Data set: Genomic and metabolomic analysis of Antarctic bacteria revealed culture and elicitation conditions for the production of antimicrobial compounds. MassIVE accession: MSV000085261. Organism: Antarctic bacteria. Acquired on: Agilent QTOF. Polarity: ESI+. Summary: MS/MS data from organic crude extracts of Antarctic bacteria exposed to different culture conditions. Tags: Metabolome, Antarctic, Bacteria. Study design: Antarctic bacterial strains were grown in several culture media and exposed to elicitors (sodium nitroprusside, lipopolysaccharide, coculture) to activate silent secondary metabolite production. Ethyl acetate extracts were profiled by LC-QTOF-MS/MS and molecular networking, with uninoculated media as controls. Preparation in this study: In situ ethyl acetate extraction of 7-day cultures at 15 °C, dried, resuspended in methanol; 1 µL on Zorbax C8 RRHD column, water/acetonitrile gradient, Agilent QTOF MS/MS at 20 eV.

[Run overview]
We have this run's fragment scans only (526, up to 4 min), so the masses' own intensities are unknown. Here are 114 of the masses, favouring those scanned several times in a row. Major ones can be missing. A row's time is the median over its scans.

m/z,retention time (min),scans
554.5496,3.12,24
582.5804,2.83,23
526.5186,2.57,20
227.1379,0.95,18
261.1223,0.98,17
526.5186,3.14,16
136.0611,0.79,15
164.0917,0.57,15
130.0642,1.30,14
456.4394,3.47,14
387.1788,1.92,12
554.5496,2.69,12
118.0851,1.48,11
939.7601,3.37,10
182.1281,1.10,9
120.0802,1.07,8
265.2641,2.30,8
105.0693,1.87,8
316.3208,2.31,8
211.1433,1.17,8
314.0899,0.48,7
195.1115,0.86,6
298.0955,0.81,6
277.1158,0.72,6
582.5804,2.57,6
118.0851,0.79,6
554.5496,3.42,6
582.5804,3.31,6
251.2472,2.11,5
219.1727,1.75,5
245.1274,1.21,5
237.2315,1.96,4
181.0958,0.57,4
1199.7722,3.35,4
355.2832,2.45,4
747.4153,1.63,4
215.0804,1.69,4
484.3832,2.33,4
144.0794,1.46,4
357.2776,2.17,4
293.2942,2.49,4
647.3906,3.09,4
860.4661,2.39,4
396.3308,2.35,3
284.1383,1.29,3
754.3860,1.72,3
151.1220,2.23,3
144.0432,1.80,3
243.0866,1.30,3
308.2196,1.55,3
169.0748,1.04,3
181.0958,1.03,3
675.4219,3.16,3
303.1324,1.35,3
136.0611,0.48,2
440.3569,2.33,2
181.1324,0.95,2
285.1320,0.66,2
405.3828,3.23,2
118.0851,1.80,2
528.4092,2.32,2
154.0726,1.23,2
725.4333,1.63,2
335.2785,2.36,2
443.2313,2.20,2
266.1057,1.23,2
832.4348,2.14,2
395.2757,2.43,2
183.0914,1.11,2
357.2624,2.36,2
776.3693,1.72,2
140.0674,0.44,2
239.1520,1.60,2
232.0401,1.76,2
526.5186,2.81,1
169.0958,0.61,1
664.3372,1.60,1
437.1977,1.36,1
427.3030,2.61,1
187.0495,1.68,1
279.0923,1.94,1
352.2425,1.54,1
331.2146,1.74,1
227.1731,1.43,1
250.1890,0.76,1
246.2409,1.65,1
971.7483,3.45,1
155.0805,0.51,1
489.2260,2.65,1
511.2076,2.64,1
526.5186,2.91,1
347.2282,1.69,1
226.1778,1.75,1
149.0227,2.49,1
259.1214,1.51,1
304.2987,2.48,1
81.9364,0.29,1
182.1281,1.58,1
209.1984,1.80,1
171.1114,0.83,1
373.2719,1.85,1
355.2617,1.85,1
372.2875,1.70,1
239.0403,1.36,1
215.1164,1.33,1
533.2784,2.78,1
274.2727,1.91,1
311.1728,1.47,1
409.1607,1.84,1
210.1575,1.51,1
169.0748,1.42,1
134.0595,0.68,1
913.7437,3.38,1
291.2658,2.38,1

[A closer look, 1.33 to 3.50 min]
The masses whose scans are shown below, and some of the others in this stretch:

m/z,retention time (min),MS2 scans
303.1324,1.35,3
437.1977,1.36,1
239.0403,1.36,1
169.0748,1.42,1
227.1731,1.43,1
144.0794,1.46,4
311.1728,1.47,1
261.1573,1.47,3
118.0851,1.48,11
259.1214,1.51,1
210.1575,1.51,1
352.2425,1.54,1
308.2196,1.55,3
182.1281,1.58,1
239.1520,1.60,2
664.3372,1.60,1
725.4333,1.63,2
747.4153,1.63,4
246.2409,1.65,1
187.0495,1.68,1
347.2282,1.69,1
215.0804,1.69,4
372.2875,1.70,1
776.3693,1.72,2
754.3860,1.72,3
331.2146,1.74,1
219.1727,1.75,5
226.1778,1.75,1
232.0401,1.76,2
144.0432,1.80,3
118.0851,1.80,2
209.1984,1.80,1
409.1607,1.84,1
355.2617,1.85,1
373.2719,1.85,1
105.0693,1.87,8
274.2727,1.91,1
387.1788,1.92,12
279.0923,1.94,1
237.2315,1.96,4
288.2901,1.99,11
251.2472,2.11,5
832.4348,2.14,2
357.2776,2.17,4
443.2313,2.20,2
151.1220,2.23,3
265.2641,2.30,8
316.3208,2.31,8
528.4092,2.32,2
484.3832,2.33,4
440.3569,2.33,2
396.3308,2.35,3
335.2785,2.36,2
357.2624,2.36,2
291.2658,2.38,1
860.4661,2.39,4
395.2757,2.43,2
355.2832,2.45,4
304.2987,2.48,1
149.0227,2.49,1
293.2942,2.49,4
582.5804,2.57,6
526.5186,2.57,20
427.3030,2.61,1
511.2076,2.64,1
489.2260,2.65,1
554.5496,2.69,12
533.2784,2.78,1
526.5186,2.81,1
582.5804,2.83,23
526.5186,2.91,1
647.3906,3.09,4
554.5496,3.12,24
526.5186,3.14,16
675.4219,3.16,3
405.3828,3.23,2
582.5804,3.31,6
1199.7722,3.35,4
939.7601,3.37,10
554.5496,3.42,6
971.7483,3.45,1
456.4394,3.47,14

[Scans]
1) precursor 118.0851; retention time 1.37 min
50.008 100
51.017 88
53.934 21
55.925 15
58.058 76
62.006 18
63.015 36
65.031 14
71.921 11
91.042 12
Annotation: Ion formula C5H12NO2+; adduct and structure open. A better scan would help confirm this. Much of the strong signal is not assigned to this ion.

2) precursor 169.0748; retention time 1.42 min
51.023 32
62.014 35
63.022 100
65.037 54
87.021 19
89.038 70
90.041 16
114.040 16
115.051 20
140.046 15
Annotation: [M+H]+ of C11H8N2; best candidate, uncertain: Norharman, c1ccc2c(c1)[nH]c1cnccc12.
Structure candidates for C11H8N2 [M+H]+, most likely first:
  Norharman, c1ccc2c(c1)[nH]c1cnccc12 (0.52)
  C1=Cc2c[nH]c3cccc(c23)C=N1 (0.04)
  other (0.44)
Fragment ions:
  89.038 = C7H5+
  65.037 = C5H5+
  63.022 = C5H3+
  51.023 = C4H3+

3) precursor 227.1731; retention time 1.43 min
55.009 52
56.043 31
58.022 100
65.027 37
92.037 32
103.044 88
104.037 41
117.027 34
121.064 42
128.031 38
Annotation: Tentative composition C12H23N2O2+. A better scan would help confirm this. Much of the strong signal is not assigned to this ion.

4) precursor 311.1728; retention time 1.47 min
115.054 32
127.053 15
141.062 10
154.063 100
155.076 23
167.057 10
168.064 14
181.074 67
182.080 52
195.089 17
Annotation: Tentative composition C19H23N2O2+. A better scan would help confirm this. Much of the strong signal is not assigned to this ion.

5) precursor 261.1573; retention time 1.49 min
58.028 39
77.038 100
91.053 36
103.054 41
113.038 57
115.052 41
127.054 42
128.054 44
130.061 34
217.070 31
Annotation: Tentative composition C15H21N2O2+. A better scan would help confirm this. Much of the strong signal is not assigned to this ion.

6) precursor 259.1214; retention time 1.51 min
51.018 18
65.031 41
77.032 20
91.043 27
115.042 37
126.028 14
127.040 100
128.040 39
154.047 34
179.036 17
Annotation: Ion formula C18H15N2+; adduct and structure open. A better scan would help confirm this. Much of the strong signal is not assigned to this ion.

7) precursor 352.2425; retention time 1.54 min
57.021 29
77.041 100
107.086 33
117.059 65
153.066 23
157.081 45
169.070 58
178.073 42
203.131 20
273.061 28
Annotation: Small ions: 107.086 C8H11+.

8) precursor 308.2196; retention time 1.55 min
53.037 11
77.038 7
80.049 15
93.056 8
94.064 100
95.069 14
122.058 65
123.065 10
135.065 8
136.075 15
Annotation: C18H30NO3+; most likely C18H29NO3 as [M+H]+. No structure assigned. Likely class: Pyridines and derivatives.
Structure candidates for C18H29NO3 [M+H]+, most likely first:
  1-hydroxy-12-(5-hydroxy-6-methylpyridin-2-yl)dodecan-6-one, Cc1nc(CCCCCCC(=O)CCCCCO)ccc1O (0.20)
  other (0.80)
Fragment ions:
  136.075 = C8H10NO+
  122.058 = C7H8NO+
  94.064 = C6H8N+
  80.049 = C5H6N+
  77.038 = C6H5+
  53.037 = C4H5+

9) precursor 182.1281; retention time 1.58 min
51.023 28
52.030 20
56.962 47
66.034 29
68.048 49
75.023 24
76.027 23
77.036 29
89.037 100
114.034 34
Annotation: Small ions: 66.034 C4H4N+, 51.023 C4H3+.

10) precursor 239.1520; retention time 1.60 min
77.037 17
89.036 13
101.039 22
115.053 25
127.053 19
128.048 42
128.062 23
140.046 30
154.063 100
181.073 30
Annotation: Tentative composition C16H19N2+.
Fragment ions:
  154.063 = C11H8N+
  128.048 = C9H6N+
  127.053 = C10H7+
  115.053 = C9H7+
  101.039 = C8H5+
  77.037 = C6H5+

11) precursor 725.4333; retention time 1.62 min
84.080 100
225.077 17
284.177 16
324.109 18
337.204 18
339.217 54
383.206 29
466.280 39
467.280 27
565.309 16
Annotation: Small ions: 84.080 C5H10N+. Commonly read as 84.080 (lysine or pipecolate immonium), though other structures fit.

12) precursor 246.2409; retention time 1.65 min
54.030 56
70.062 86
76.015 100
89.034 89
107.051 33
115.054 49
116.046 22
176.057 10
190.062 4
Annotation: Tentative composition C14H32NO2+. A better scan would help confirm this. Much of the strong signal is not assigned to this ion.

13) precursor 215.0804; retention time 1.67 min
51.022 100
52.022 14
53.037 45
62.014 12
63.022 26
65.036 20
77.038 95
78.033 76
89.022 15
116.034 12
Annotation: Tentative composition C12H11N2O2+.
Fragment ions:
  78.033 = C5H4N+
  77.038 = C6H5+
  63.022 = C5H3+
  53.037 = C4H5+
  51.022 = C4H3+

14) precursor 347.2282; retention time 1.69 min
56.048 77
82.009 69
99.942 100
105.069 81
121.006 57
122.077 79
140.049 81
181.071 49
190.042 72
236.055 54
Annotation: Small ions: 56.048 C3H6N+.

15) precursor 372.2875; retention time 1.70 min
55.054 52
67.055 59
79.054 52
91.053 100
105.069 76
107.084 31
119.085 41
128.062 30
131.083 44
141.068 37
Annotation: Ion formula C24H38NO2+; adduct and structure open.
Fragment ions:
  119.085 = C9H11+
  107.084 = C8H11+
  105.069 = C8H9+
  91.053 = C7H7+
  79.054 = C6H7+
  67.055 = C5H7+
  55.054 = C4H7+

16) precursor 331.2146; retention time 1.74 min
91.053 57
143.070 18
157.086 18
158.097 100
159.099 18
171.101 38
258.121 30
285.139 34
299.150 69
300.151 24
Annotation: Tentative composition C23H27N2+. A better scan would help confirm this. Much of the strong signal is not assigned to this ion.

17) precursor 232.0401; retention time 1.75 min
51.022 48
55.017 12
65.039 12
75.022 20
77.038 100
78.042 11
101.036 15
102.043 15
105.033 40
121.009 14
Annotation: Small ions: 65.039 C5H5+, 55.017 C3H3O+.

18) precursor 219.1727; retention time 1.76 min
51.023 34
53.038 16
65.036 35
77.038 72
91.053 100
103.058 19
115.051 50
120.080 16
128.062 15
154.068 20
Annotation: Small ions: 51.023 C4H3+.

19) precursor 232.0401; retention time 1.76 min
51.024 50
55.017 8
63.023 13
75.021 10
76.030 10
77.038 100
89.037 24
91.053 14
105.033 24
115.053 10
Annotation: Small ions: 55.017 C3H3O+, 51.024 C4H3+.

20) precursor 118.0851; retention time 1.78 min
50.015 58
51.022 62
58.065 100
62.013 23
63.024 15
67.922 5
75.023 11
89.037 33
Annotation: Tentative composition C5H12NO2+.
Fragment ions:
  58.065 = C3H8N+
  51.022 = C4H3+

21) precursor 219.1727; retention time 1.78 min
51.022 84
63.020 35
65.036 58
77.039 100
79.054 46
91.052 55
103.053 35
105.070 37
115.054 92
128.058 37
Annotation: Ion formula C15H23O+; adduct and structure open. A better scan would help confirm this. Much of the strong signal is not assigned to this ion.

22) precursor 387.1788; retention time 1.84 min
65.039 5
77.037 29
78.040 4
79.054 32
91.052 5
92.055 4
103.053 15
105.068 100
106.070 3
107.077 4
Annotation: Tentative formulas, best first: C23H23N4O2+ 0.09.

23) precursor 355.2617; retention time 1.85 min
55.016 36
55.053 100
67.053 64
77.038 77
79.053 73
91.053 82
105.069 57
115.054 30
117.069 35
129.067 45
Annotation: Ion formula C24H35O2+; adduct and structure open. This ion alone may not settle the call.
Fragment ions:
  117.069 = C9H9+
  115.054 = C9H7+
  105.069 = C8H9+
  91.053 = C7H7+
  79.053 = C6H7+
  77.038 = C6H5+
  67.053 = C5H7+
  55.053 = C4H7+

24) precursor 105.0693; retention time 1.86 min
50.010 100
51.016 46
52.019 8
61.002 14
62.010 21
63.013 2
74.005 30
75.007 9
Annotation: Ion formula C8H9+; adduct and structure open. Much of the strong signal is not assigned to this ion.

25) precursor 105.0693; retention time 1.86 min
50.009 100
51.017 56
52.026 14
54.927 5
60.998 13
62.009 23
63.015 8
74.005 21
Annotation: Ion formula C8H9+; adduct and structure open. Much of the strong signal is not assigned to this ion.

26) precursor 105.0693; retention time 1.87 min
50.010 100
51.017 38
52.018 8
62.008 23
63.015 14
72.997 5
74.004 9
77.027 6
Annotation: Ion formula C8H9+; adduct and structure open. Much of the strong signal is not assigned to this ion.

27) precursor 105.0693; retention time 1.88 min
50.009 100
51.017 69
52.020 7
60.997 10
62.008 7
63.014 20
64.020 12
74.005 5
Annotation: Ion formula C8H9+; adduct and structure open. Much of the strong signal is not assigned to this ion.

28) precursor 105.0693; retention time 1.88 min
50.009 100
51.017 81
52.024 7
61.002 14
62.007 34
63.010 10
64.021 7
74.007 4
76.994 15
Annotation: Ion formula C8H9+; adduct and structure open. Much of the strong signal is not assigned to this ion.

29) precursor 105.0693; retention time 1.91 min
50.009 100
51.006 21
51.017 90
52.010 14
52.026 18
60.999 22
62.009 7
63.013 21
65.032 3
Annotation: Ion formula C8H9+; adduct and structure open. Much of the strong signal is not assigned to this ion.

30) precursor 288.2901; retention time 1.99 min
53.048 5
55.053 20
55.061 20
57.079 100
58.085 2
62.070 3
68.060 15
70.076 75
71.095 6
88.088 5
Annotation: Tentative composition C17H38NO2+. A better scan would help confirm this. Much of the strong signal is not assigned to this ion.

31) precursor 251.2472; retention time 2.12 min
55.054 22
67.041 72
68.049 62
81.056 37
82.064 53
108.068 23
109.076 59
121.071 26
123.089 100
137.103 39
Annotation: Tentative composition C16H31N2+.
Fragment ions:
  109.076 = C6H9N2+
  82.064 = C5H8N+
  68.049 = C4H6N+
  55.054 = C4H7+

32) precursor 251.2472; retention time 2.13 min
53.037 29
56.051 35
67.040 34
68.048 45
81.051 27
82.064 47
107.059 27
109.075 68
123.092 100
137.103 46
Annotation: Tentative composition C16H31N2+.
Fragment ions:
  123.092 = C7H11N2+
  109.075 = C6H9N2+
  82.064 = C5H8N+
  68.048 = C4H6N+
  56.051 = C3H6N+
  53.037 = C4H5+

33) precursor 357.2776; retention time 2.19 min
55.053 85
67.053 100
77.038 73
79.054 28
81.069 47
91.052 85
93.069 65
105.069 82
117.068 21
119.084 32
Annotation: Tentative composition C24H37O2+.
Fragment ions:
  119.084 = C9H11+
  117.068 = C9H9+
  105.069 = C8H9+
  93.069 = C7H9+
  81.069 = C6H9+
  79.054 = C6H7+
  77.038 = C6H5+
  67.053 = C5H7+
  55.053 = C4H7+

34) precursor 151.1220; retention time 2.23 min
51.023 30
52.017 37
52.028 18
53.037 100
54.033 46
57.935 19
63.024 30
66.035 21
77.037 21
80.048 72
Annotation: Tentative composition C9H15N2+.
Fragment ions:
  80.048 = C5H6N+
  77.037 = C6H5+
  66.035 = C4H4N+
  63.024 = C5H3+
  54.033 = C3H4N+
  53.037 = C4H5+
  52.017 = C3H2N+
  51.023 = C4H3+

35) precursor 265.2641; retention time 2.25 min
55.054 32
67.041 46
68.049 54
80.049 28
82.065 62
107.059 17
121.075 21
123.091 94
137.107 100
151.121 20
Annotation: Small ions: 55.054 C4H7+. Tentative formulas, best first: C17H33N2+ 0.38.

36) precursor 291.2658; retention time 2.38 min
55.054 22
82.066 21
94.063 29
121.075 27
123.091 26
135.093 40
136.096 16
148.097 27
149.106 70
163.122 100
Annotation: Small ions: 82.066 C5H8N+, 55.054 C4H7+.

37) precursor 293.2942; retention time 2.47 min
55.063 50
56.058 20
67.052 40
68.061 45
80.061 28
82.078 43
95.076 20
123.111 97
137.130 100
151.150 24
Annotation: C19H37N2+; most likely C19H36N2 as [M+H]+. No structure assigned. Much of the strong signal is not assigned to this ion.

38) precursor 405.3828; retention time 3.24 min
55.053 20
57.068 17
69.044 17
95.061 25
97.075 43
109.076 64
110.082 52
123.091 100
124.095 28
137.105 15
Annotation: Tentative formulas, best first: C26H49N2O+ 0.62. Top candidate: [M+H]+ of C26H48N2O. If C26H49N2O+: peaks explained: 137.105 C8H13N2+, 123.091 C7H11N2+, 109.076 C6H9N2+, 97.075 C5H9N2+, 95.061 C5H7N2+, 69.044 C3H5N2+, 57.068 C4H9+, 55.053 C4H7+.

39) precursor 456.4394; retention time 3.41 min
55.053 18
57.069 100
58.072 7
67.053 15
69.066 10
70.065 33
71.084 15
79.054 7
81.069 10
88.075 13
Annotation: Ion formula C28H58NO3+; adduct and structure open.
Fragment ions:
  81.069 = C6H9+
  79.054 = C6H7+
  71.084 = C5H11+
  67.053 = C5H7+
  57.069 = C4H9+
  55.053 = C4H7+

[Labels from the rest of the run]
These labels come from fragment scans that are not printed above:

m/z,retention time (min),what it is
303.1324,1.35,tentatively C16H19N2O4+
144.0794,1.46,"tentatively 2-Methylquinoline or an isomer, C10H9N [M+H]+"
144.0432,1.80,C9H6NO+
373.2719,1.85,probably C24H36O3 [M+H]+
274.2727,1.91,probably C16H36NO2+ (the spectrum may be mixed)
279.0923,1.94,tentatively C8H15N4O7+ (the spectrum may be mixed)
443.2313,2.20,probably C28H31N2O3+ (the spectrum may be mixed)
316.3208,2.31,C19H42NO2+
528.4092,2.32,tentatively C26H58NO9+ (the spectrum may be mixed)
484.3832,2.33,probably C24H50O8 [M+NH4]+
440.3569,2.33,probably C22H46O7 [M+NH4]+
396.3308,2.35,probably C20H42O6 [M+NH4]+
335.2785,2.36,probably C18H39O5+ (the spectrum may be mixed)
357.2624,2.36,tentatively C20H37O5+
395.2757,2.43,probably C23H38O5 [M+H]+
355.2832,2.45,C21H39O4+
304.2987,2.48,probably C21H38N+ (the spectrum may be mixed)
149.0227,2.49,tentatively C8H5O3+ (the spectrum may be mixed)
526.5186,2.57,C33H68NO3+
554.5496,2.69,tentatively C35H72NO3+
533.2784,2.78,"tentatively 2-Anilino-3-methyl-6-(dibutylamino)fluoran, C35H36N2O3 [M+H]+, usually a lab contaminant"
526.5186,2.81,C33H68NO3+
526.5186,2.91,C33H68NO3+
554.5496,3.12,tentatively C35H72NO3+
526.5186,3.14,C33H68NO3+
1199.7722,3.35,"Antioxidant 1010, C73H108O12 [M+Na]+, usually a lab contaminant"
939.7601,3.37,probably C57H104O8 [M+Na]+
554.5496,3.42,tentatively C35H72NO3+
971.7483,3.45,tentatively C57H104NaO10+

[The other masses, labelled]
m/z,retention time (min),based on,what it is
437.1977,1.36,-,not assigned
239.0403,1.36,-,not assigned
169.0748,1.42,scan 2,"tentatively Norharman, C11H8N2 [M+H]+"
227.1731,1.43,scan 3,tentatively C12H23N2O2+ (the spectrum may be mixed)
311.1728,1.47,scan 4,tentatively C19H23N2O2+ (the spectrum may be mixed)
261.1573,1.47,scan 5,tentatively C15H21N2O2+ (the spectrum may be mixed)
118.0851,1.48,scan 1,probably C5H12NO2+ (the spectrum may be mixed)
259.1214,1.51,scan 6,probably C18H15N2+ (the spectrum may be mixed)
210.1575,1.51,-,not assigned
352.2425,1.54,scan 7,not assigned
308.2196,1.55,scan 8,probably C18H29NO3 [M+H]+
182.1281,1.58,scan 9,not assigned
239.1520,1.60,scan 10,tentatively C16H19N2+
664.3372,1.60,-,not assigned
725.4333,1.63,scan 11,not assigned
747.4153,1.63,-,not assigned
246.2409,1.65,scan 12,tentatively C14H32NO2+ (the spectrum may be mixed)
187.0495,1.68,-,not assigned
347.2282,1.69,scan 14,not assigned
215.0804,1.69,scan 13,tentatively C12H11N2O2+
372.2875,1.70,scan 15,C24H38NO2+
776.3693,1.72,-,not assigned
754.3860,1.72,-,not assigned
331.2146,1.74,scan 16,tentatively C23H27N2+ (the spectrum may be mixed)
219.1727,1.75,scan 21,probably C15H23O+ (the spectrum may be mixed)
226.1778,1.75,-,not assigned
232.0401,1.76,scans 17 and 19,not assigned
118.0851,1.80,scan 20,tentatively C5H12NO2+
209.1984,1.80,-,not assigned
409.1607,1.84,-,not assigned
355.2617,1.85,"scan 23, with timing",probably [M+H-H2O]+ of the molecule that gives 373.2719 (C24H36O3)
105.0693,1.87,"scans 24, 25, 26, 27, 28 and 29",probably C8H9+ (the spectrum may be mixed)
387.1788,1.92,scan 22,not assigned
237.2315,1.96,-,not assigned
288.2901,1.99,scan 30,tentatively C17H38NO2+ (the spectrum may be mixed)
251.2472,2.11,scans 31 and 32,tentatively C16H31N2+
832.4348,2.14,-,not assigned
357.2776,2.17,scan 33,tentatively C24H37O2+
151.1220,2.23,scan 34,tentatively C9H15N2+
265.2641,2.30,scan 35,not assigned
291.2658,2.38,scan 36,not assigned
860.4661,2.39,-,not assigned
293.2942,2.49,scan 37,probably C19H36N2 [M+H]+ (the spectrum may be mixed)
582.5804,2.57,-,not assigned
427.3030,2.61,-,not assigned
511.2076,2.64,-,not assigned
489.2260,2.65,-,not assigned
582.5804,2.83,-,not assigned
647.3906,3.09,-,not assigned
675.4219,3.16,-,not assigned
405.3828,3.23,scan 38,not assigned
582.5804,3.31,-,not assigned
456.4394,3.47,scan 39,C28H58NO3+

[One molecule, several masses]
- At 1.85 min, 2 masses probably come from one molecule, C24H36O3: 373.2719 [M+H]+ and 355.2617 [M+H-H2O]+.